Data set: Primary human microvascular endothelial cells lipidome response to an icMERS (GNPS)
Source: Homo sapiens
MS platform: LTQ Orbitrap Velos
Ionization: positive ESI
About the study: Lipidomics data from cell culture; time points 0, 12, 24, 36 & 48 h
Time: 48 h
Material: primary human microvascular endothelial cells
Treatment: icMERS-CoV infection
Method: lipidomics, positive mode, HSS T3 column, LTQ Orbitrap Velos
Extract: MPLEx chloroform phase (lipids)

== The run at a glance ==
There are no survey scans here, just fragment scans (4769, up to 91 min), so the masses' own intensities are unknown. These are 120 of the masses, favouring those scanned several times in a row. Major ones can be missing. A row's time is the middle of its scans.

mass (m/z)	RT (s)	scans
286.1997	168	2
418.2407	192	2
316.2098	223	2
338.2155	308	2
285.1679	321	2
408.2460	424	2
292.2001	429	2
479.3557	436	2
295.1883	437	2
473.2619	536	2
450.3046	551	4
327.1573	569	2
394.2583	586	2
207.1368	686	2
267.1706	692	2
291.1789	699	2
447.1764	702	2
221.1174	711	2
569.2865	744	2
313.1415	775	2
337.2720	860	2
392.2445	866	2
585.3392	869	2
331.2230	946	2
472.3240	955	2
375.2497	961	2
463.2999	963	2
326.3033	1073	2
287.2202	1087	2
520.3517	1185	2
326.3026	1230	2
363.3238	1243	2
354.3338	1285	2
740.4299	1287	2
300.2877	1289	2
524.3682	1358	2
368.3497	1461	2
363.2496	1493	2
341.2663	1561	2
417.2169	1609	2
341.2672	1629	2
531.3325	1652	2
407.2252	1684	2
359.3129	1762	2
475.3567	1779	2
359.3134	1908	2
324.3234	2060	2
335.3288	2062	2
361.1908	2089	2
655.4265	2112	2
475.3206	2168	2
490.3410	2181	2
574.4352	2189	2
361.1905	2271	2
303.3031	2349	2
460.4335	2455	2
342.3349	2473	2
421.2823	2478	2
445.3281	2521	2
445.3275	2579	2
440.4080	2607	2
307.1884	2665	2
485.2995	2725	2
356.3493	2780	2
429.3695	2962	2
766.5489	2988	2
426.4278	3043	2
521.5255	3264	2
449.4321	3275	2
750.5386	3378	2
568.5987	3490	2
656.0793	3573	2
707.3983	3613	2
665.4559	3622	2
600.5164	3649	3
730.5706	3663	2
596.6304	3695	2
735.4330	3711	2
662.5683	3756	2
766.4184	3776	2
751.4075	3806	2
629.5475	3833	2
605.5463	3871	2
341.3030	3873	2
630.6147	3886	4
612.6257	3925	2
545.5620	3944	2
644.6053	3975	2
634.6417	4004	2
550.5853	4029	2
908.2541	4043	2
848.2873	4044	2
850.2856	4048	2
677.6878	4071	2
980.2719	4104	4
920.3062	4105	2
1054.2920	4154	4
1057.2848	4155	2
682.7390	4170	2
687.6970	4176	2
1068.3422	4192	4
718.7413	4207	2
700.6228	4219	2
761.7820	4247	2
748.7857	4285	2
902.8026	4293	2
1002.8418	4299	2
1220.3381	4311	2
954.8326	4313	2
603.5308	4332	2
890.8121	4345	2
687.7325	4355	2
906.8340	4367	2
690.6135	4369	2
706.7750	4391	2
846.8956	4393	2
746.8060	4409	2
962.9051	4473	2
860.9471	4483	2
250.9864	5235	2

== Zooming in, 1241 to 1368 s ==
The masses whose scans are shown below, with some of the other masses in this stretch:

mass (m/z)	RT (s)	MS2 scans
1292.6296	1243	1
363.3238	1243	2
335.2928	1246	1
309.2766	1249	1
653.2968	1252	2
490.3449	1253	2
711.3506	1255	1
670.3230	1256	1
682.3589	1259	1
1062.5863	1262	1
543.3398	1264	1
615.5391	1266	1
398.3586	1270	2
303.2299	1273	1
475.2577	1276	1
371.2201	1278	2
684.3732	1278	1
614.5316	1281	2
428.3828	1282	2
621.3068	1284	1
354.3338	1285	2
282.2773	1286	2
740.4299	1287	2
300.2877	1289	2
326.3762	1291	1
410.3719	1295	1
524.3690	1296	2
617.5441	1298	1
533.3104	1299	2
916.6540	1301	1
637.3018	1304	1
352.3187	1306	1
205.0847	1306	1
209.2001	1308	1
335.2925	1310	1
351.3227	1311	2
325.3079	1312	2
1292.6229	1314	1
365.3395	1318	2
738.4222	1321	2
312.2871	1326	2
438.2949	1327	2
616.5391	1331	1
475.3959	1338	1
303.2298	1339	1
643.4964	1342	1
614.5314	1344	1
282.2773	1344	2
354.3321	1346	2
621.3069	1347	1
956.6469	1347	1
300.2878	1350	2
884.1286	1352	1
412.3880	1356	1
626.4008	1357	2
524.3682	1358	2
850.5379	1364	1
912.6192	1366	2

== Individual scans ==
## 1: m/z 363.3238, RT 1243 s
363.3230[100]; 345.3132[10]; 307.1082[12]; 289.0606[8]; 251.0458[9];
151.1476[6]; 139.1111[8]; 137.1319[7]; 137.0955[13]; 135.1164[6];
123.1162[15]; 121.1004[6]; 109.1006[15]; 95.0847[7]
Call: Peaks explained: 123.1162 C9H15+, 109.1006 C8H13+. Best ion formula, uncertain: C24H43O2+. (p = 0.81)

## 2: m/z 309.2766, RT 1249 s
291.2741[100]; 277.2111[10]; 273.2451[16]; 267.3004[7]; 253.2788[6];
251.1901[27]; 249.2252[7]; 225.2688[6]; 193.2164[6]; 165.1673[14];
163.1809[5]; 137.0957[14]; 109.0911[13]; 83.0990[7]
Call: Best ion formula, uncertain: C20H37O2+. This scan alone may not settle the call. Much of the strong signal is not assigned to this ion.

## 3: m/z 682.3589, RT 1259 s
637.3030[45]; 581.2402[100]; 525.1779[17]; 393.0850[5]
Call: Neutral losses: C2H7N to 637.3030. Ranked ion formulas (unconfirmed): C31H56NO15+, score 0.48. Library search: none.

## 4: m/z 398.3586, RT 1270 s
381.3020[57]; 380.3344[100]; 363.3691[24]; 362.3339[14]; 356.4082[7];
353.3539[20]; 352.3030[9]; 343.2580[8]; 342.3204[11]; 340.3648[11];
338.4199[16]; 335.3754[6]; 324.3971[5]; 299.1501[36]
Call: Best ion formula, uncertain: C24H48NO3+. This scan alone may not settle the call. Much of the strong signal is not assigned to this ion.

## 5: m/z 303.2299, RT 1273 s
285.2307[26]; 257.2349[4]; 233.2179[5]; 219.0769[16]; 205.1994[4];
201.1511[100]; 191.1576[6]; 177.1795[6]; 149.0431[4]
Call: Ion formula C20H31O2+; adduct and structure open. This scan alone may not settle the call. Much of the strong signal is not assigned to this ion.

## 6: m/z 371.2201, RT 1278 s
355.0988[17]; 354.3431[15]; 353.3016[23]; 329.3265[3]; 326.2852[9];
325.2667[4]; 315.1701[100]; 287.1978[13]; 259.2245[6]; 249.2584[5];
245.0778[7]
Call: Best ion formula, uncertain: C23H31O4+. This scan alone may not settle the call. Much of the strong signal is not assigned to this ion.

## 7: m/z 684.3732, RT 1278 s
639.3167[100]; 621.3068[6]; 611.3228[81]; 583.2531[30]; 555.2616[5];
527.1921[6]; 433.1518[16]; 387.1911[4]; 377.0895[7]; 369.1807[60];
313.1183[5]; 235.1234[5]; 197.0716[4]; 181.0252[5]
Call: Neutral losses: C2H7N to 639.3167. Ranked ion formulas (unconfirmed): C35H60NO8P2+, score 0.10. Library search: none.

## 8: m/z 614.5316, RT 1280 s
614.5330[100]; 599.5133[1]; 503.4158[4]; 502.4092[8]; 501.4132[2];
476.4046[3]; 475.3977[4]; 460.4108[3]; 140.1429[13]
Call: Fragments: 502.4092 C28H56NO6+, 501.4132 C29H57O6+, 475.3977 C27H55O6+. Formula only (level 4): ion C36H72NO6+; adduct uncertain.

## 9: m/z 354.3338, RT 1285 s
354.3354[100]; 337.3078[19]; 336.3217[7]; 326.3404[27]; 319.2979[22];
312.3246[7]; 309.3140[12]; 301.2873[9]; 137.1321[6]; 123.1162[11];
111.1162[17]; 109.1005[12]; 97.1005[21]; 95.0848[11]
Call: Peaks explained: 326.3404 C21H44NO+, 319.2979 C22H39O+, 97.1005 C7H13+. Ion formula C22H44NO2+; adduct and structure open. (p = 0.99)

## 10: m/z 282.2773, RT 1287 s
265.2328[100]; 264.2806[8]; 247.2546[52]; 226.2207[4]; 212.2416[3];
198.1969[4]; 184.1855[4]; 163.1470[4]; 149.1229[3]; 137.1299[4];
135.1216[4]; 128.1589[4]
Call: Ion formula C18H36NO+; adduct and structure open. This scan alone may not settle the call. Much of the strong signal is not assigned to this ion.

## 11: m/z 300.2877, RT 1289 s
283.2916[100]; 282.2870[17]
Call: Ion formula C18H38NO2+; adduct and structure open. Much of the strong signal is not assigned to this ion.

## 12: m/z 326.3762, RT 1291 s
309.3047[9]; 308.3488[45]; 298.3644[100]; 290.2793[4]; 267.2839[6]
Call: Best ion formula, uncertain: C22H48N+. Much of the strong signal is not assigned to this ion.

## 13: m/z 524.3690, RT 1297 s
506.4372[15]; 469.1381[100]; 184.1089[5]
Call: Best ion formula, uncertain: C26H55NO7P+. This scan alone may not settle the call. Much of the strong signal is not assigned to this ion.

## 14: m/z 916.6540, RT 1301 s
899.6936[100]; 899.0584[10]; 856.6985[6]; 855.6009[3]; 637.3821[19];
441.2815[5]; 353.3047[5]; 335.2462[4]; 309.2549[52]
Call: Best ion formula, uncertain: C46H94NO16+. This scan alone may not settle the call. Much of the strong signal is not assigned to this ion.

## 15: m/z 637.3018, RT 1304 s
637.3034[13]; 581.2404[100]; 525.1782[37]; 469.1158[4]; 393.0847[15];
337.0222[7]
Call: Neutral losses: C4H8 to 581.2404. Ranked ion formulas (unconfirmed): C29H49O15+, score 0.74. The first would be C29H48O15 as [M+H]+. Under C29H49O15+: fragments: 581.2404 C25H41O15+, 525.1782 C21H33O15+. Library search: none.

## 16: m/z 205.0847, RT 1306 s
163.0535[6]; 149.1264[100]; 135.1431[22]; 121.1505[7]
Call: C12H13O3+; most likely C12H12O3 as [M+H]+. No structure assigned. Much of the strong signal is not assigned to this ion.

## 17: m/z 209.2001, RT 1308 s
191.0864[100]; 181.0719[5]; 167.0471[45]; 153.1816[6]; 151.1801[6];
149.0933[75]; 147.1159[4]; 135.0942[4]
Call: Ion formula C13H25N2+; adduct and structure open. This scan alone may not settle the call. Much of the strong signal is not assigned to this ion.

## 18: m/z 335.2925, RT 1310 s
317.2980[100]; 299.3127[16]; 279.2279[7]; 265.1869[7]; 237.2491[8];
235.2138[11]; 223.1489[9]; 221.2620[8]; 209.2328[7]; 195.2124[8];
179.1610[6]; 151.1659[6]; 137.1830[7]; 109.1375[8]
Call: Ion formula C22H39O2+; adduct and structure open. This scan alone may not settle the call. Much of the strong signal is not assigned to this ion.

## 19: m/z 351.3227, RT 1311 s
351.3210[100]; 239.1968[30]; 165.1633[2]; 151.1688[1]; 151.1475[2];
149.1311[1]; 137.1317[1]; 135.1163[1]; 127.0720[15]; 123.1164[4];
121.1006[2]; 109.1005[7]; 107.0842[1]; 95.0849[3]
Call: Fragments with one fitting formula: 151.1475 C11H19+, 123.1164 C9H15+, 121.1006 C9H13+, 109.1005 C8H13+, 95.0849 C7H11+. Formula: undetermined. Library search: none.

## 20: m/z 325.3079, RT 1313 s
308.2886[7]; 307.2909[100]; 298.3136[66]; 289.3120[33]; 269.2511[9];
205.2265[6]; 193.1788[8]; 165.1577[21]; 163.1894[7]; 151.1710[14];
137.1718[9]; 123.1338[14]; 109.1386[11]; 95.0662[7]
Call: Ion formula C21H41O2+; adduct and structure open. This scan alone may not settle the call. Much of the strong signal is not assigned to this ion.

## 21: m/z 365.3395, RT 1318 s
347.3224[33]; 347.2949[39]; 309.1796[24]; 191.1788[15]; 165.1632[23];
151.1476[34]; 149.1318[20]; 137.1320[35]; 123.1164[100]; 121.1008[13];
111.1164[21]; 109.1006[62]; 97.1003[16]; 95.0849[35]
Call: Assigned product ions: 123.1164 C9H15+, 109.1006 C8H13+. C24H45O2+; most likely C24H44O2 as [M+H]+. No structure assigned. (p = 0.78)

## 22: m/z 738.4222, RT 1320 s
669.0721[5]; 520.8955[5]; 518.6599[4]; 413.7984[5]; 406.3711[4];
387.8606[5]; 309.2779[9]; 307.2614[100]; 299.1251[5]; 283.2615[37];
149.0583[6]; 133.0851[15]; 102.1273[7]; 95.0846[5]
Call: Fragments with one fitting formula: 133.0851 C6H13O3+, 102.1273 C6H16N+. Formula: undetermined. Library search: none.

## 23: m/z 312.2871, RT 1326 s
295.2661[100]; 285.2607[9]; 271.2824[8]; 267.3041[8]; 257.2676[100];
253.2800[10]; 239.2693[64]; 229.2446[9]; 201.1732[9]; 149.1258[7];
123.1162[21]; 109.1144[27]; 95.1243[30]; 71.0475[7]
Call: Best ion formula, uncertain: C19H38NO2+.

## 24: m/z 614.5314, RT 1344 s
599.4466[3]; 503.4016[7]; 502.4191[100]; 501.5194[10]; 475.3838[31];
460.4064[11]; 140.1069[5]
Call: Ranked ion formulas (unconfirmed): C36H72NO6+, score 0.59. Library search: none.

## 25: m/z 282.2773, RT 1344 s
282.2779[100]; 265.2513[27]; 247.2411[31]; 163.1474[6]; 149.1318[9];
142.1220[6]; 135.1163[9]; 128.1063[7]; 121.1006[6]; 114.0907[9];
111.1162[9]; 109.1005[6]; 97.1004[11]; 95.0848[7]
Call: Neutral losses: NH3 to 265.2513, H2O + NH3 to 247.2411. Fragments: 265.2513 C18H33O+, 247.2411 C18H31+. A weak lead: FA 18:1 amide, C18H35NO, [M+H]+. (p = 0.53)

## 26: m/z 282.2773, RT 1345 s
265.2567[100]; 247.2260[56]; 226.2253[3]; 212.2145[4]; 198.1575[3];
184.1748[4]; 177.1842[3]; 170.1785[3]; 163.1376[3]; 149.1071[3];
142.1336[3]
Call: Best ion formula, uncertain: C18H36NO+. Much of the strong signal is not assigned to this ion.

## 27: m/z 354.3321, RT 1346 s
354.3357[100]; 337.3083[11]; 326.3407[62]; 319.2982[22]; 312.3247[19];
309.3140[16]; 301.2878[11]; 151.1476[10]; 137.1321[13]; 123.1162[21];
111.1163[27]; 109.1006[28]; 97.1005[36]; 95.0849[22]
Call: Fragments with one fitting formula: 123.1162 C9H15+, 111.1163 C8H15+, 109.1006 C8H13+, 97.1005 C7H13+, 95.0849 C7H11+. Formula: undetermined. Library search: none.

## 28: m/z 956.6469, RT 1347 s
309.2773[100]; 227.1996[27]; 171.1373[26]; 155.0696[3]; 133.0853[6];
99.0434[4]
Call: Fragments with one fitting formula: 171.1373 C10H19O2+, 133.0853 C6H13O3+. Formula: undetermined. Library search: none.

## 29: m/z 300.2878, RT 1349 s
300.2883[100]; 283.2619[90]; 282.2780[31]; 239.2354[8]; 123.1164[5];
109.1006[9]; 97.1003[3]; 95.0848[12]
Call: Neutral losses: NH3 to 283.2619, H2O to 282.2780. Fragment formulas: 283.2619 C18H35O2+, 282.2780 C18H36NO+, 109.1006 C8H13+, 95.0848 C7H11+. Tentatively Palmitoylethanolamide, CCCCCCCCCCCCCCCC(=O)NCCO or a related isomer (C18H37NO2, [M+H]+). (p = 0.52)

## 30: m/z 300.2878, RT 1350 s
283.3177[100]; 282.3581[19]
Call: Ion formula C18H38NO2+; adduct and structure open. This scan alone may not settle the call. Much of the strong signal is not assigned to this ion.

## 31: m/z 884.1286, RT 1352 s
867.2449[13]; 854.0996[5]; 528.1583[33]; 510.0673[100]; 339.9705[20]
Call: Best ion formula, uncertain: C25H41N7O20P3S+. (p = 0.51).
Chance of each structure for C25H40N7O20P3S [M+H]+: malyl-CoA, CC(C)(COP(=O)(O)OP(=O)(O)OCC1OC(n2cnc3c(N)ncnc32)C(O)C1OP(=O)(O)O)C(O)C(=O)NCCC(=O)NCCSC(=O)CC(O)C(=O)O: 0.20 | other: 0.80

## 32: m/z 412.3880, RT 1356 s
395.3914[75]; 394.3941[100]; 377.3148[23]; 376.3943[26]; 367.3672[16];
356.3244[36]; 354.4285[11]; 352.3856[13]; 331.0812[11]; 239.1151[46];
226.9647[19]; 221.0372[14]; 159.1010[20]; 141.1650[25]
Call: Neutral losses: CH3NO to 367.3672. Fragments with one fitting formula: 159.1010 C8H15O3+. Formula: undetermined. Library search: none.

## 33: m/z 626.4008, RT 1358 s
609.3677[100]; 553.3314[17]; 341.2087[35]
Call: Ion formula C37H56NO7+; adduct and structure open. This scan alone may not settle the call.

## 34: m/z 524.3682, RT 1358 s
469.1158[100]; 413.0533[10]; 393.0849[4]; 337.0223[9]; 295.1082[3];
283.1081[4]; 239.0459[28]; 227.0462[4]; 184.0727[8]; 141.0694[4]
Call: Assigned ions: 227.0462 C10H12O4P+, 184.0727 C5H15NO4P+, 141.0694 C11H9+. Ion formula C26H55NO7P+; adduct and structure open. Much of the strong signal is not assigned to this ion.

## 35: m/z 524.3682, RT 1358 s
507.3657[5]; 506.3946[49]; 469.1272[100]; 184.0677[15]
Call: Ion formula C26H55NO7P+; adduct and structure open. Much of the strong signal is not assigned to this ion.

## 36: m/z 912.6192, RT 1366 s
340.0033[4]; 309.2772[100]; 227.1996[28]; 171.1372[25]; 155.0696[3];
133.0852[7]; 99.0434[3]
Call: Peaks explained: 309.2772 C20H37O2+, 227.1996 C14H27O2+. C46H90NO16+; most likely C46H86O16 as [M+NH4]+. No structure assigned. (p = 0.82).
Chance of each structure for C46H86O16 [M+NH4]+: CCCCCCCCC=CCCCCCCCC(=O)OCCOCCOCCOCCOCCOCCOCCOCCOCCOCCOCCOC(=O)CCCCC(=O)O (in silico): 0.16 | other: 0.84

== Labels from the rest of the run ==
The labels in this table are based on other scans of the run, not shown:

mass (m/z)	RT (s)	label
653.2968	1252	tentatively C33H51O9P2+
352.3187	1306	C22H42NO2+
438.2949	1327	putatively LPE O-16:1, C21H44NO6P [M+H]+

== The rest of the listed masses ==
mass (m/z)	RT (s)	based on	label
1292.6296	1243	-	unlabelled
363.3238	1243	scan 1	tentatively C24H43O2+
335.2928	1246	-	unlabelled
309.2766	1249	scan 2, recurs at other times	tentatively C20H37O2+ (the spectrum may be mixed) (perhaps background, or a peak's tail)
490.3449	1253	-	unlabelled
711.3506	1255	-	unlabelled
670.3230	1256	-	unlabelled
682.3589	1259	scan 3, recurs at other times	unlabelled (perhaps background, or a peak's tail)
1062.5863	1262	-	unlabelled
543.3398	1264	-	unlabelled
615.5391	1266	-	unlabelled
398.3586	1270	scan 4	tentatively C24H48NO3+ (the spectrum may be mixed)
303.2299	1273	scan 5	probably C20H31O2+ (the spectrum may be mixed)
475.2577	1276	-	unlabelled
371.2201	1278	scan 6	tentatively C23H31O4+ (the spectrum may be mixed)
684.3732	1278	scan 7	unlabelled
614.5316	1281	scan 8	C36H72NO6+
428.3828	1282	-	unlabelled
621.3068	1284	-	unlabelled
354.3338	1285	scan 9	C22H44NO2+
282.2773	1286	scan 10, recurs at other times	probably C18H36NO+ (the spectrum may be mixed) (perhaps background, or a peak's tail)
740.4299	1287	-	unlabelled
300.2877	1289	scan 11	probably C18H38NO2+ (the spectrum may be mixed)
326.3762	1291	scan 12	tentatively C22H48N+ (the spectrum may be mixed)
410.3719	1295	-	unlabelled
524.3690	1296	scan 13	tentatively C26H55NO7P+ (the spectrum may be mixed)
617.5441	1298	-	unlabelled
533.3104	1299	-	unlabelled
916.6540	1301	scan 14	tentatively C46H94NO16+ (the spectrum may be mixed)
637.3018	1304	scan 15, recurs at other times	unlabelled (perhaps background, or a peak's tail)
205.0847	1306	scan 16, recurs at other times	probably C12H12O3 [M+H]+ (the spectrum may be mixed) (perhaps background, or a peak's tail)
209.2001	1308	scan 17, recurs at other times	probably C13H25N2+ (the spectrum may be mixed) (perhaps background, or a peak's tail)
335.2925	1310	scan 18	probably C22H39O2+ (the spectrum may be mixed)
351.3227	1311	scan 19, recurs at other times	unlabelled (perhaps background, or a peak's tail)
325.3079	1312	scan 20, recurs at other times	probably C21H41O2+ (the spectrum may be mixed) (perhaps background, or a peak's tail)
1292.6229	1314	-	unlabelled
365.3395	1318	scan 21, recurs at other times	probably C24H44O2 [M+H]+ (perhaps background, or a peak's tail)
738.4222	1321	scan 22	unlabelled
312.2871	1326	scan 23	tentatively C19H38NO2+
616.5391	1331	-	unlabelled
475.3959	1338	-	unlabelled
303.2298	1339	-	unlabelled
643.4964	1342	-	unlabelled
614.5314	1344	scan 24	unlabelled
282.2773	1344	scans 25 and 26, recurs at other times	tentatively FA 18:1 amide, C18H35NO [M+H]+, usually a lab contaminant (perhaps background, or a peak's tail)
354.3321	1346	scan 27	unlabelled
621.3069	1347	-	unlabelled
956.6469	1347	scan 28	unlabelled
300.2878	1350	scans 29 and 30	tentatively Palmitoylethanolamide or an isomer, C18H37NO2 [M+H]+
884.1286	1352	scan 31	tentatively C25H41N7O20P3S+
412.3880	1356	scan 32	unlabelled
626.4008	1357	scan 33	probably C37H56NO7+
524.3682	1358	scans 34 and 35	probably C26H55NO7P+ (the spectrum may be mixed)
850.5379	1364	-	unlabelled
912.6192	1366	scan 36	probably C46H86O16 [M+NH4]+